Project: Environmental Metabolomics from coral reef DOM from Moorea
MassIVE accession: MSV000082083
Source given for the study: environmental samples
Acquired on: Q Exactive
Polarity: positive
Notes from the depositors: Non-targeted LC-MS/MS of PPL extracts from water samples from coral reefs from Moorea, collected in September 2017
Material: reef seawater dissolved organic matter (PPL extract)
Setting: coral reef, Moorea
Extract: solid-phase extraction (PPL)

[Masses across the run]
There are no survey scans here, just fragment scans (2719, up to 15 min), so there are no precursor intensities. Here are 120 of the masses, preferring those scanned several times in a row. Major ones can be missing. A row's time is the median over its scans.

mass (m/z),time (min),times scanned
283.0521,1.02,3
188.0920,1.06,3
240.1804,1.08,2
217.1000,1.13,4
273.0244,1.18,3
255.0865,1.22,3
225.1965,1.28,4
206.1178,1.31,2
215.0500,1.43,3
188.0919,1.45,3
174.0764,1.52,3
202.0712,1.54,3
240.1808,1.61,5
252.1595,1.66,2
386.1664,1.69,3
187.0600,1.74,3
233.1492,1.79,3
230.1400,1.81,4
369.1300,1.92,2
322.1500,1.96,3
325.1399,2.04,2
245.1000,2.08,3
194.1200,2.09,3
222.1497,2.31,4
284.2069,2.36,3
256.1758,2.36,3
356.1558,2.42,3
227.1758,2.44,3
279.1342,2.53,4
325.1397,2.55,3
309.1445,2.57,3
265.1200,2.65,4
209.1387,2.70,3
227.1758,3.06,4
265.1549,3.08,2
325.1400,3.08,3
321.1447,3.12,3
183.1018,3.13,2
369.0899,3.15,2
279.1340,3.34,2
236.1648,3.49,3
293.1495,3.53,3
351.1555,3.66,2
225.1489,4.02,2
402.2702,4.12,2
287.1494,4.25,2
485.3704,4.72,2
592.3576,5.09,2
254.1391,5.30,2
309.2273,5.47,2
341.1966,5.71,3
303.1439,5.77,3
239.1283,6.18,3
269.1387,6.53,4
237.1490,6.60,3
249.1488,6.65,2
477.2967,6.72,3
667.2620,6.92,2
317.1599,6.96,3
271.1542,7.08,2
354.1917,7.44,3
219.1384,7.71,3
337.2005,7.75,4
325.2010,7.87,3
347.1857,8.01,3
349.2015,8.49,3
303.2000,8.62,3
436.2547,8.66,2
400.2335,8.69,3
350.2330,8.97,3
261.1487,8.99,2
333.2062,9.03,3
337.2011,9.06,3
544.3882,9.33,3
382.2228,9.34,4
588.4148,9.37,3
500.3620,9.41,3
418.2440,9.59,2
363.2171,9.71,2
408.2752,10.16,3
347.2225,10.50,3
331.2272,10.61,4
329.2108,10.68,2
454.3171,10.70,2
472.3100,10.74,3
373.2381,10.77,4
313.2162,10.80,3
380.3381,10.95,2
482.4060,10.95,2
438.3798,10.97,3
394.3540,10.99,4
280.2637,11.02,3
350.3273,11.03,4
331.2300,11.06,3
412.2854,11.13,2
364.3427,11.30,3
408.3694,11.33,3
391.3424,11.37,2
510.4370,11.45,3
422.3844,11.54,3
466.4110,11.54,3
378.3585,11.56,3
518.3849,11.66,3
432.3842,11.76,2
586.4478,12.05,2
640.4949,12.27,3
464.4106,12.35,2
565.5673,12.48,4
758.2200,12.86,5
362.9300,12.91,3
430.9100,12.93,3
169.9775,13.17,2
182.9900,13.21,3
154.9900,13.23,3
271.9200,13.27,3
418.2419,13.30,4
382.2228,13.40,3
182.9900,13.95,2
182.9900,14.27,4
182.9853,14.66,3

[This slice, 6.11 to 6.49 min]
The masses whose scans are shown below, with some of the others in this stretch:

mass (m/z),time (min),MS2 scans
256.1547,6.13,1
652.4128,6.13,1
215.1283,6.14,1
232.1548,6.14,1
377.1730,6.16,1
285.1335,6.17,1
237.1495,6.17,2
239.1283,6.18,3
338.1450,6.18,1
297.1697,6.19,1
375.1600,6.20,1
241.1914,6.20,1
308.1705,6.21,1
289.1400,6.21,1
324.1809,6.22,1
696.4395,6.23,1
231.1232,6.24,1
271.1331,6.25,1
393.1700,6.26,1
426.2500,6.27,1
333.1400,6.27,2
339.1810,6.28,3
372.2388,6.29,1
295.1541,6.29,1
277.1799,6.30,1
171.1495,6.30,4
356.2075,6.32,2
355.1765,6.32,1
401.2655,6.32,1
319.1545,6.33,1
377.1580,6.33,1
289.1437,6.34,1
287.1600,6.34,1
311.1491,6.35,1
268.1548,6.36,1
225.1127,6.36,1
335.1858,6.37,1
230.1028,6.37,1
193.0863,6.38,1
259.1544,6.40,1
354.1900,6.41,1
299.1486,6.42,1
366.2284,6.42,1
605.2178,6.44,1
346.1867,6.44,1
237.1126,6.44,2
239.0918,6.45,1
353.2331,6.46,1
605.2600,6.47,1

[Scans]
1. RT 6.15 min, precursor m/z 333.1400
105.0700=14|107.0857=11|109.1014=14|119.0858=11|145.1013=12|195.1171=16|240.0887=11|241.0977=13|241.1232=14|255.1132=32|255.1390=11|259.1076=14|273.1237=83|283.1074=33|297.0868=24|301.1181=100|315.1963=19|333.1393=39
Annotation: Fragments with one fitting formula: 119.0858 C9H11+, 109.1014 C8H13+, 107.0857 C8H11+, 105.0700 C8H9+.

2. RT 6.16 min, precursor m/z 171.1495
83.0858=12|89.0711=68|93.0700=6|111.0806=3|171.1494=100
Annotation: Likely formula C9H18N2O ([M+H]+, ion C9H19N2O+).
Fragment ions: 83.0858 C6H11+ (loss of C3H8N2O); 89.0711 C3H9N2O+ (loss of C6H10); 93.0700 C7H9+; 111.0806 C7H11O+ (loss of C2H8N2); 171.1494 precursor
Ranked candidates for C9H18N2O [M+H]+: 14% 3-Cyclohexyl-1,1-dimethylurea, CN(C)C(=O)NC1CCCCC1; 5% 1-Cyclohexyl-3-ethylurea, CCNC(=O)NC1CCCCC1; 81% not listed

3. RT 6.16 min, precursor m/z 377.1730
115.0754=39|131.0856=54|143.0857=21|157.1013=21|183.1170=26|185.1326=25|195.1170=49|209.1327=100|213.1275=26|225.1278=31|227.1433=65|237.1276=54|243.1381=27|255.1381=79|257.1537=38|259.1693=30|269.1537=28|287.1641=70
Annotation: Reads as calcium adduct ion (CaC13H32NO7Na+).

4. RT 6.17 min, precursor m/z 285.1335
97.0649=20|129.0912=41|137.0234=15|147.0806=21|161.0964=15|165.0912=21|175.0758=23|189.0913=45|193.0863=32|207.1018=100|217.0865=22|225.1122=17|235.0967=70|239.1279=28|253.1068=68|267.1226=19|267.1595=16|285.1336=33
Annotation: Likely formula C14H20O6 ([M+H]+, ion C14H21O6+).
Fragment ions: 97.0649 C6H9O+; 129.0912 C7H13O2+; 137.0234 C7H5O3+; 147.0806 C10H11O+; 161.0964 C11H13O+; 165.0912 C10H13O2+; 175.0758 C11H11O2+; 189.0913 C12H13O2+; 193.0863 C11H13O3+ (loss of C3H8O3); 207.1018 C12H15O3+ (loss of C2H6O3); 217.0865 C13H13O3+; 225.1122 C12H17O4+ (loss of C2H4O2); 235.0967 C13H15O4+; 239.1279 C13H19O4+ (loss of CH2O2); 253.1068 C13H17O5+ (loss of CH4O); 267.1226 C14H19O5+ (loss of H2O); 285.1336 precursor

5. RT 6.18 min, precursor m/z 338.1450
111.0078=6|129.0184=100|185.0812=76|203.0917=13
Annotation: Likely formula C13H20O9 ([M+NH4]+, ion C13H24NO9+).
Fragment ions: 111.0078 C5H3O3+; 129.0184 C5H5O4+; 185.0812 C9H13O4+; 203.0917 C9H15O5+
Ranked candidates for C13H20O9 [M+NH4]+: 10% CCCCOC(=O)CC(O)(CC(=O)OC(C)C(=O)O)C(=O)O (in silico); 4% CCOC(=O)CC(O)(CC(=O)OCC(=O)OC)C(=O)OCC; 86% not listed

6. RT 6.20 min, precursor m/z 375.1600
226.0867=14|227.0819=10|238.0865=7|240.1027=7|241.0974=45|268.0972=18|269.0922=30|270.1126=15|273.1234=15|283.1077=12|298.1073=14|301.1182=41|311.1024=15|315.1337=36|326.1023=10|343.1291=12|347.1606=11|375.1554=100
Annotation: Likely metal adduct ion.

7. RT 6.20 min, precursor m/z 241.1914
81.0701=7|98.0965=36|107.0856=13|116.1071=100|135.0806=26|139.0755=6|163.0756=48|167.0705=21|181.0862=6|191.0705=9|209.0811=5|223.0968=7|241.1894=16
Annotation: Likely formula C13H24N2O2 ([M+H]+, ion C13H25N2O2+).
Fragment ions: 81.0701 C6H9+; 98.0965 C6H12N+; 107.0856 C8H11+; 116.1071 C6H14NO+; 139.0755 C8H11O2+; 241.1894 precursor

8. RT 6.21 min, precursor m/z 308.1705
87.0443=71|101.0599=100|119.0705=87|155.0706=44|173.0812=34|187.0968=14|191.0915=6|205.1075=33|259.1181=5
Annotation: Tentatively COC(=O)CC(C)OC(=O)CC(C)OC(=O)CC(C)O (C13H22O7, [M+NH4]+). Likely class: Carboxylic acids and derivatives.
Fragment ions: 87.0443 C4H7O2+; 101.0599 C5H9O2+; 119.0705 C5H11O3+; 155.0706 C8H11O3+; 173.0812 C8H13O4+; 187.0968 C9H15O4+; 191.0915 C8H15O5+; 205.1075 C9H17O5+; 259.1181 C12H19O6+
Ranked candidates for C13H22O7 [M+NH4]+: 51% COC(=O)CC(C)OC(=O)CC(C)OC(=O)CC(C)O; 49% not listed

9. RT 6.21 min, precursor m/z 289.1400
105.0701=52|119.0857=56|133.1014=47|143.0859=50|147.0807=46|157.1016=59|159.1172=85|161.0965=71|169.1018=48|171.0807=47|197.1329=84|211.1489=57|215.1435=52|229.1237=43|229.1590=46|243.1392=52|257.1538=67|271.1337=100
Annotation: Fragments with one fitting formula: 159.1172 C12H15+, 133.1014 C10H13+, 119.0857 C9H11+, 105.0701 C8H9+.

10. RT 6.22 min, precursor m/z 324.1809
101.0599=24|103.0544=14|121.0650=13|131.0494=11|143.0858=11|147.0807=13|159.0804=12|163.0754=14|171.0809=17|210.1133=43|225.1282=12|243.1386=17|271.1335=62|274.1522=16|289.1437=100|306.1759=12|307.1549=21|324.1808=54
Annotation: The ion is C17H26NO5+.
Fragment ions: 101.0599 C5H9O2+; 103.0544 C8H7+; 121.0650 C8H9O+; 131.0494 C9H7O+; 143.0858 C11H11+; 147.0807 C10H11O+; 159.0804 C11H11O+; 163.0754 C10H11O2+; 171.0809 C12H11O+; 210.1133 C11H16NO3+; 225.1282 C16H17O+; 243.1386 C16H19O2+; 271.1335 C17H19O3+ (loss of 2 H2O + NH3); 289.1437 C17H21O4+ (loss of H2O + NH3); 307.1549 C17H23O5+ (loss of NH3); 324.1808 precursor

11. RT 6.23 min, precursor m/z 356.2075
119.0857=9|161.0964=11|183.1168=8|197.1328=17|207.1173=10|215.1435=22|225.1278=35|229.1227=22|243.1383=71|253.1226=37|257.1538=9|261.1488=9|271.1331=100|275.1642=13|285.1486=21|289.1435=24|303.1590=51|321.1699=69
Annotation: The ion is C18H30NO6+.
Fragment ions: 119.0857 C9H11+; 161.0964 C11H13O+; 183.1168 C14H15+; 197.1328 C15H17+; 207.1173 C16H15+; 215.1435 C15H19O+; 225.1278 C16H17O+; 229.1227 C15H17O2+; 243.1383 C16H19O2+; 253.1226 C17H17O2+; 257.1538 C17H21O2+; 261.1488 C16H21O3+; 271.1331 C17H19O3+; 275.1642 C17H23O3+; 285.1486 C18H21O3+; 289.1435 C17H21O4+; 303.1590 C18H23O4+ (loss of 2 H2O + NH3); 321.1699 C18H25O5+ (loss of H2O + NH3)

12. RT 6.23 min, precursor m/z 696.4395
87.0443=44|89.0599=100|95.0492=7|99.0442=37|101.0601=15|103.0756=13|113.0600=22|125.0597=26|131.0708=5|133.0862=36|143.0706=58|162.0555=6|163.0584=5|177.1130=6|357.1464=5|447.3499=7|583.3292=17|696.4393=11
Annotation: [M+NH4]+ of C30H62O16; a weak lead is HO-PEG15-OH, OCCOCCOCCOCCOCCOCCOCCOCCOCCOCCOCCOCCOCCOCCOCCO or something close to it. The call may need more than this one scan.
Fragment ions: 87.0443 C4H7O2+; 89.0599 C4H9O2+; 95.0492 C6H7O+; 99.0442 C5H7O2+; 101.0601 C5H9O2+; 103.0756 C5H11O2+; 113.0600 C6H9O2+; 125.0597 C7H9O2+; 131.0708 C6H11O3+; 133.0862 C6H13O3+; 143.0706 C7H11O3+; 162.0555 C9H8NO2+; 177.1130 C8H17O4+; 696.4393 precursor
Ranked candidates for C30H62O16 [M+NH4]+: 27% HO-PEG15-OH, OCCOCCOCCOCCOCCOCCOCCOCCOCCOCCOCCOCCOCCOCCOCCO; 73% not listed

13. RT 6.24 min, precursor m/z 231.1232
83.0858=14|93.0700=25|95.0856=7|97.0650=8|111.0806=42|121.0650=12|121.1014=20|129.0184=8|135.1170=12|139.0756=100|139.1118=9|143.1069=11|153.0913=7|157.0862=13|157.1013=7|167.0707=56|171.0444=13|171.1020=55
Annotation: Likely formula C11H18O5 ([M+H]+, ion C11H19O5+).
Fragment ions: 83.0858 C6H11+; 93.0700 C7H9+; 95.0856 C7H11+; 97.0650 C6H9O+; 111.0806 C7H11O+; 121.0650 C8H9O+; 121.1014 C9H13+; 129.0184 C5H5O4+; 135.1170 C10H15+ (loss of CH4O5); 139.0756 C8H11O2+ (loss of C3H8O3); 139.1118 C9H15O+ (loss of C2H4O4); 143.1069 C8H15O2+ (loss of C3H4O3); 153.0913 C9H13O2+ (loss of C2H6O3); 157.0862 C8H13O3+ (loss of C3H6O2); 167.0707 C9H11O3+; 171.1020 C9H15O3+ (loss of C2H4O2)
Ranked candidates for C11H18O5 [M+H]+: 17% dimethyl 4-oxononanedioate, COC(=O)CCCCC(=O)CCC(=O)OC; 83% not listed

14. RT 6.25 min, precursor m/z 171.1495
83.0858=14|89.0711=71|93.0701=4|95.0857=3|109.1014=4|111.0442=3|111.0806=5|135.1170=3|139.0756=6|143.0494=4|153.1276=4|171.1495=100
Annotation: Likely formula C9H18N2O ([M+H]+, ion C9H19N2O+).
Fragment ions: 83.0858 C6H11+ (loss of C3H8N2O); 89.0711 C3H9N2O+ (loss of C6H10); 93.0701 C7H9+; 95.0857 C7H11+ (loss of C2H8N2O); 109.1014 C8H13+ (loss of CH6N2O); 111.0806 C7H11O+ (loss of C2H8N2); 171.1495 precursor
Ranked candidates for C9H18N2O [M+H]+: 14% 3-Cyclohexyl-1,1-dimethylurea, CN(C)C(=O)NC1CCCCC1; 5% 1-Cyclohexyl-3-ethylurea, CCNC(=O)NC1CCCCC1; 81% not listed

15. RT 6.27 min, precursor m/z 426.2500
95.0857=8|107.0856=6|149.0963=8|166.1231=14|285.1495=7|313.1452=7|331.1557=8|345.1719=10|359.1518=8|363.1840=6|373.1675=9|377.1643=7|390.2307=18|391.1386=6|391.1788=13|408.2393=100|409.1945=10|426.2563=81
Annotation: Losses from the precursor: H2O to 408.2393. Fragments with one fitting formula: 166.1231 C10H16NO+, 149.0963 C10H13O+, 107.0856 C8H11+, 95.0857 C7H11+.

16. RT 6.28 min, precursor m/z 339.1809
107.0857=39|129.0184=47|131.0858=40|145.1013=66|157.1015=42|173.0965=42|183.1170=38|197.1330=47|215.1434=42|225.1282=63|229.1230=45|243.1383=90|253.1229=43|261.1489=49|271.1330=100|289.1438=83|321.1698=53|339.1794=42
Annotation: The ion is C18H27O6+.
Fragment ions: 107.0857 C8H11+; 129.0184 C5H5O4+; 131.0858 C10H11+; 145.1013 C11H13+; 157.1015 C12H13+; 173.0965 C12H13O+; 183.1170 C14H15+; 197.1330 C15H17+; 215.1434 C15H19O+; 225.1282 C16H17O+; 229.1230 C15H17O2+; 243.1383 C16H19O2+; 253.1229 C17H17O2+; 261.1489 C16H21O3+ (loss of C2H6O3); 271.1330 C17H19O3+; 289.1438 C17H21O4+; 321.1698 C18H25O5+ (loss of H2O); 339.1794 precursor

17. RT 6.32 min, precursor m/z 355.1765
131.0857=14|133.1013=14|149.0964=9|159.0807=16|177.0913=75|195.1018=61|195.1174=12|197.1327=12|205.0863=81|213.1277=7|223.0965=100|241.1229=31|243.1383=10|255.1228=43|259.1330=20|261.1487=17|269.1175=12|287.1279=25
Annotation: Tentative composition C18H27O7+.
Fragment ions: 131.0857 C10H11+; 133.1013 C10H13+; 149.0964 C10H13O+; 159.0807 C11H11O+; 177.0913 C11H13O2+; 195.1018 C11H15O3+; 195.1174 C15H15+; 197.1327 C15H17+; 205.0863 C12H13O3+; 213.1277 C15H17O+; 223.0965 C12H15O4+; 241.1229 C16H17O2+; 243.1383 C16H19O2+; 255.1228 C13H19O5+; 259.1330 C16H19O3+; 261.1487 C16H21O3+ (loss of C2H6O4); 269.1175 C17H17O3+; 287.1279 C17H19O4+

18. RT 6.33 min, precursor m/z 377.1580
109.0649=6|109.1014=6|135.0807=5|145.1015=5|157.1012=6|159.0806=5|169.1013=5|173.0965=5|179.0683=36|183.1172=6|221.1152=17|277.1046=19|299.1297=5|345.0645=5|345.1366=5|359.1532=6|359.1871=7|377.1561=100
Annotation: Fragments with one fitting formula: 169.1013 C13H13+, 157.1012 C12H13+, 145.1015 C11H13+, 135.0807 C9H11O+, 109.1014 C8H13+, 109.0649 C7H9O+. Candidate ion formulas, none certain: C18H26NaO7+, score 0.09.

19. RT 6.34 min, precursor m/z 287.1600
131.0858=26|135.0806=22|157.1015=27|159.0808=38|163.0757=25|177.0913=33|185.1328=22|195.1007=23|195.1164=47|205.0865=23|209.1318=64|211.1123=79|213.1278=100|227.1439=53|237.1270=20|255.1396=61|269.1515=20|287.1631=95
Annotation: Fragments with one fitting formula: 135.0806 C9H11O+.

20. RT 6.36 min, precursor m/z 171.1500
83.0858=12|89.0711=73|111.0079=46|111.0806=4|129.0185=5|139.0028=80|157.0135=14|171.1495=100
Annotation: Likely formula C9H18N2O ([M+H]+, ion C9H19N2O+).

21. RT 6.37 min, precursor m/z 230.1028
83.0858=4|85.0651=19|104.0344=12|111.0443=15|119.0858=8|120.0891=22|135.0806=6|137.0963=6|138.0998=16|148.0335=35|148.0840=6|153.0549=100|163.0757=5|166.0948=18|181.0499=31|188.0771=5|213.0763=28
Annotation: Likely formula C10H12O5 ([M+NH4]+, ion C10H16NO5+).
Fragment ions: 83.0858 C6H11+; 85.0651 C5H9O+; 111.0443 C6H7O2+; 119.0858 C9H11+; 135.0806 C9H11O+ (loss of CH5NO4); 137.0963 C9H13O+ (loss of CH3NO4); 153.0549 C8H9O3+ (loss of C2H7NO2); 181.0499 C9H9O4+; 213.0763 C10H13O5+ (loss of NH3)
Ranked candidates for C10H12O5 [M+NH4]+: 17% methyl 2-[5-(2-methoxy-2-oxoethyl)furan-2-yl]acetate, COC(=O)Cc1ccc(CC(=O)OC)o1; 5% dimethyl 2-(furan-2-yl)butanedioate, COC(=O)CC(C(=O)OC)c1ccco1; 78% not listed

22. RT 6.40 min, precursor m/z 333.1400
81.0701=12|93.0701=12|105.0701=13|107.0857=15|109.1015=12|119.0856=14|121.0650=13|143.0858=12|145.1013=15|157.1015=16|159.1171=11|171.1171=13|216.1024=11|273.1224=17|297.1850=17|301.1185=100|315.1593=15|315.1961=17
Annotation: Likely metal adduct ion.

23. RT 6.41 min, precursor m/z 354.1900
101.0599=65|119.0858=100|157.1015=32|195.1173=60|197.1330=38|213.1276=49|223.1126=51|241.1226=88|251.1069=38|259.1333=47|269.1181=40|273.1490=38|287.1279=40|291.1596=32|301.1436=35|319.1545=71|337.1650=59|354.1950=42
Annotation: Likely formula C18H24O6 ([M+NH4]+, ion C18H28NO6+).
Fragment ions: 101.0599 C5H9O2+; 119.0858 C9H11+; 157.1015 C12H13+; 195.1173 C15H15+; 197.1330 C15H17+; 213.1276 C15H17O+; 223.1126 C16H15O+; 241.1226 C16H17O2+; 251.1069 C17H15O2+; 259.1333 C16H19O3+; 269.1181 C17H17O3+; 273.1490 C17H21O3+; 287.1279 C17H19O4+; 291.1596 C17H23O4+ (loss of CH5NO2); 301.1436 C18H21O4+ (loss of 2 H2O + NH3); 319.1545 C18H23O5+ (loss of H2O + NH3); 337.1650 C18H25O6+ (loss of NH3); 354.1950 precursor

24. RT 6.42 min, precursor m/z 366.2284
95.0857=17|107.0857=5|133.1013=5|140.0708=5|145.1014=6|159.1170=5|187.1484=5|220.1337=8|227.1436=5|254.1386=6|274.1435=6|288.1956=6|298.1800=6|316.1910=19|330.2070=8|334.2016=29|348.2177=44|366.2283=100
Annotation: The ion is C20H32NO5+.
Fragment ions: 95.0857 C7H11+; 107.0857 C8H11+; 133.1013 C10H13+; 140.0708 C7H10NO2+; 145.1014 C11H13+; 159.1170 C12H15+; 187.1484 C14H19+; 220.1337 C13H18NO2+; 254.1386 C13H20NO4+; 288.1956 C18H26NO2+ (loss of C2H6O3); 298.1800 C19H24NO2+; 316.1910 C19H26NO3+; 330.2070 C20H28NO3+ (loss of 2 H2O); 334.2016 C19H28NO4+ (loss of CH4O); 348.2177 C20H30NO4+ (loss of H2O); 366.2283 precursor

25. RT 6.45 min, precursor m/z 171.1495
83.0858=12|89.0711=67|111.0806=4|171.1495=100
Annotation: Likely formula C9H18N2O ([M+H]+, ion C9H19N2O+).
Fragment ions: 83.0858 C6H11+ (loss of C3H8N2O); 89.0711 C3H9N2O+ (loss of C6H10); 111.0806 C7H11O+ (loss of C2H8N2); 171.1495 precursor
Ranked candidates for C9H18N2O [M+H]+: 14% 3-Cyclohexyl-1,1-dimethylurea, CN(C)C(=O)NC1CCCCC1; 5% 1-Cyclohexyl-3-ethylurea, CCNC(=O)NC1CCCCC1; 81% not listed

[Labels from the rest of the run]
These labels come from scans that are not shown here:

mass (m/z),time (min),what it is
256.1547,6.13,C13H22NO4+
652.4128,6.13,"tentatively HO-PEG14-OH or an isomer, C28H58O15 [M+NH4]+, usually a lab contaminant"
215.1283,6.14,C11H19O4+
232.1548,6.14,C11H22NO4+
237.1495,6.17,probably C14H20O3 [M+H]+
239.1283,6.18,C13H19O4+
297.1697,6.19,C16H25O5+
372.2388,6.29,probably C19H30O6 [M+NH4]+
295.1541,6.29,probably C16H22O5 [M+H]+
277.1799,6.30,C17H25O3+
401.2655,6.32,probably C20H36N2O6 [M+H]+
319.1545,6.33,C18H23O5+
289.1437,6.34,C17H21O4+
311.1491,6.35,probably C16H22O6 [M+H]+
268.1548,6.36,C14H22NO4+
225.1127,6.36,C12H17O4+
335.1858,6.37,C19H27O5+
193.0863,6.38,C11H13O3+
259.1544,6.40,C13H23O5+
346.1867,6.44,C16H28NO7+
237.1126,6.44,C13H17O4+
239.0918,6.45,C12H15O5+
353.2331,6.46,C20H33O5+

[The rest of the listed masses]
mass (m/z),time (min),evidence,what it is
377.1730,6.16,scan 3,probably a calcium adduct ion
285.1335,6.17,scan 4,probably C14H20O6 [M+H]+
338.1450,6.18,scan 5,probably C13H20O9 [M+NH4]+
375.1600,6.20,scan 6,probably a metal adduct ion
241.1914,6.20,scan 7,probably C13H24N2O2 [M+H]+
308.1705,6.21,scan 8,"tentatively COC(=O)CC(C)OC(=O)CC(C)OC(=O)CC(C)O, C13H22O7 [M+NH4]+"
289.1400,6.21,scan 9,not assigned
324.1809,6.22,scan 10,C17H26NO5+
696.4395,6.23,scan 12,"tentatively HO-PEG15-OH or an isomer, C30H62O16 [M+NH4]+, usually a lab contaminant"
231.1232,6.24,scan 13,probably C11H18O5 [M+H]+
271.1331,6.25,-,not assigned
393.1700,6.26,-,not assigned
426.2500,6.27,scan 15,not assigned
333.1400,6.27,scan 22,probably a metal adduct ion
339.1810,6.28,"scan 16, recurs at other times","C18H27O6+ (perhaps background, or a peak's tail)"
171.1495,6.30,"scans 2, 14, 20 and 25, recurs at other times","probably C9H18N2O [M+H]+ (perhaps background, or a peak's tail)"
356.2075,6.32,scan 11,C18H30NO6+
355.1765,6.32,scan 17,tentatively C18H27O7+
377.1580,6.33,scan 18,not assigned
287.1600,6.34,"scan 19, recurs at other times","not assigned (perhaps background, or a peak's tail)"
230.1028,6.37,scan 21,probably C10H12O5 [M+NH4]+
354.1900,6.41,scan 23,probably C18H24O6 [M+NH4]+
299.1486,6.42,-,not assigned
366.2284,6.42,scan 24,C20H32NO5+
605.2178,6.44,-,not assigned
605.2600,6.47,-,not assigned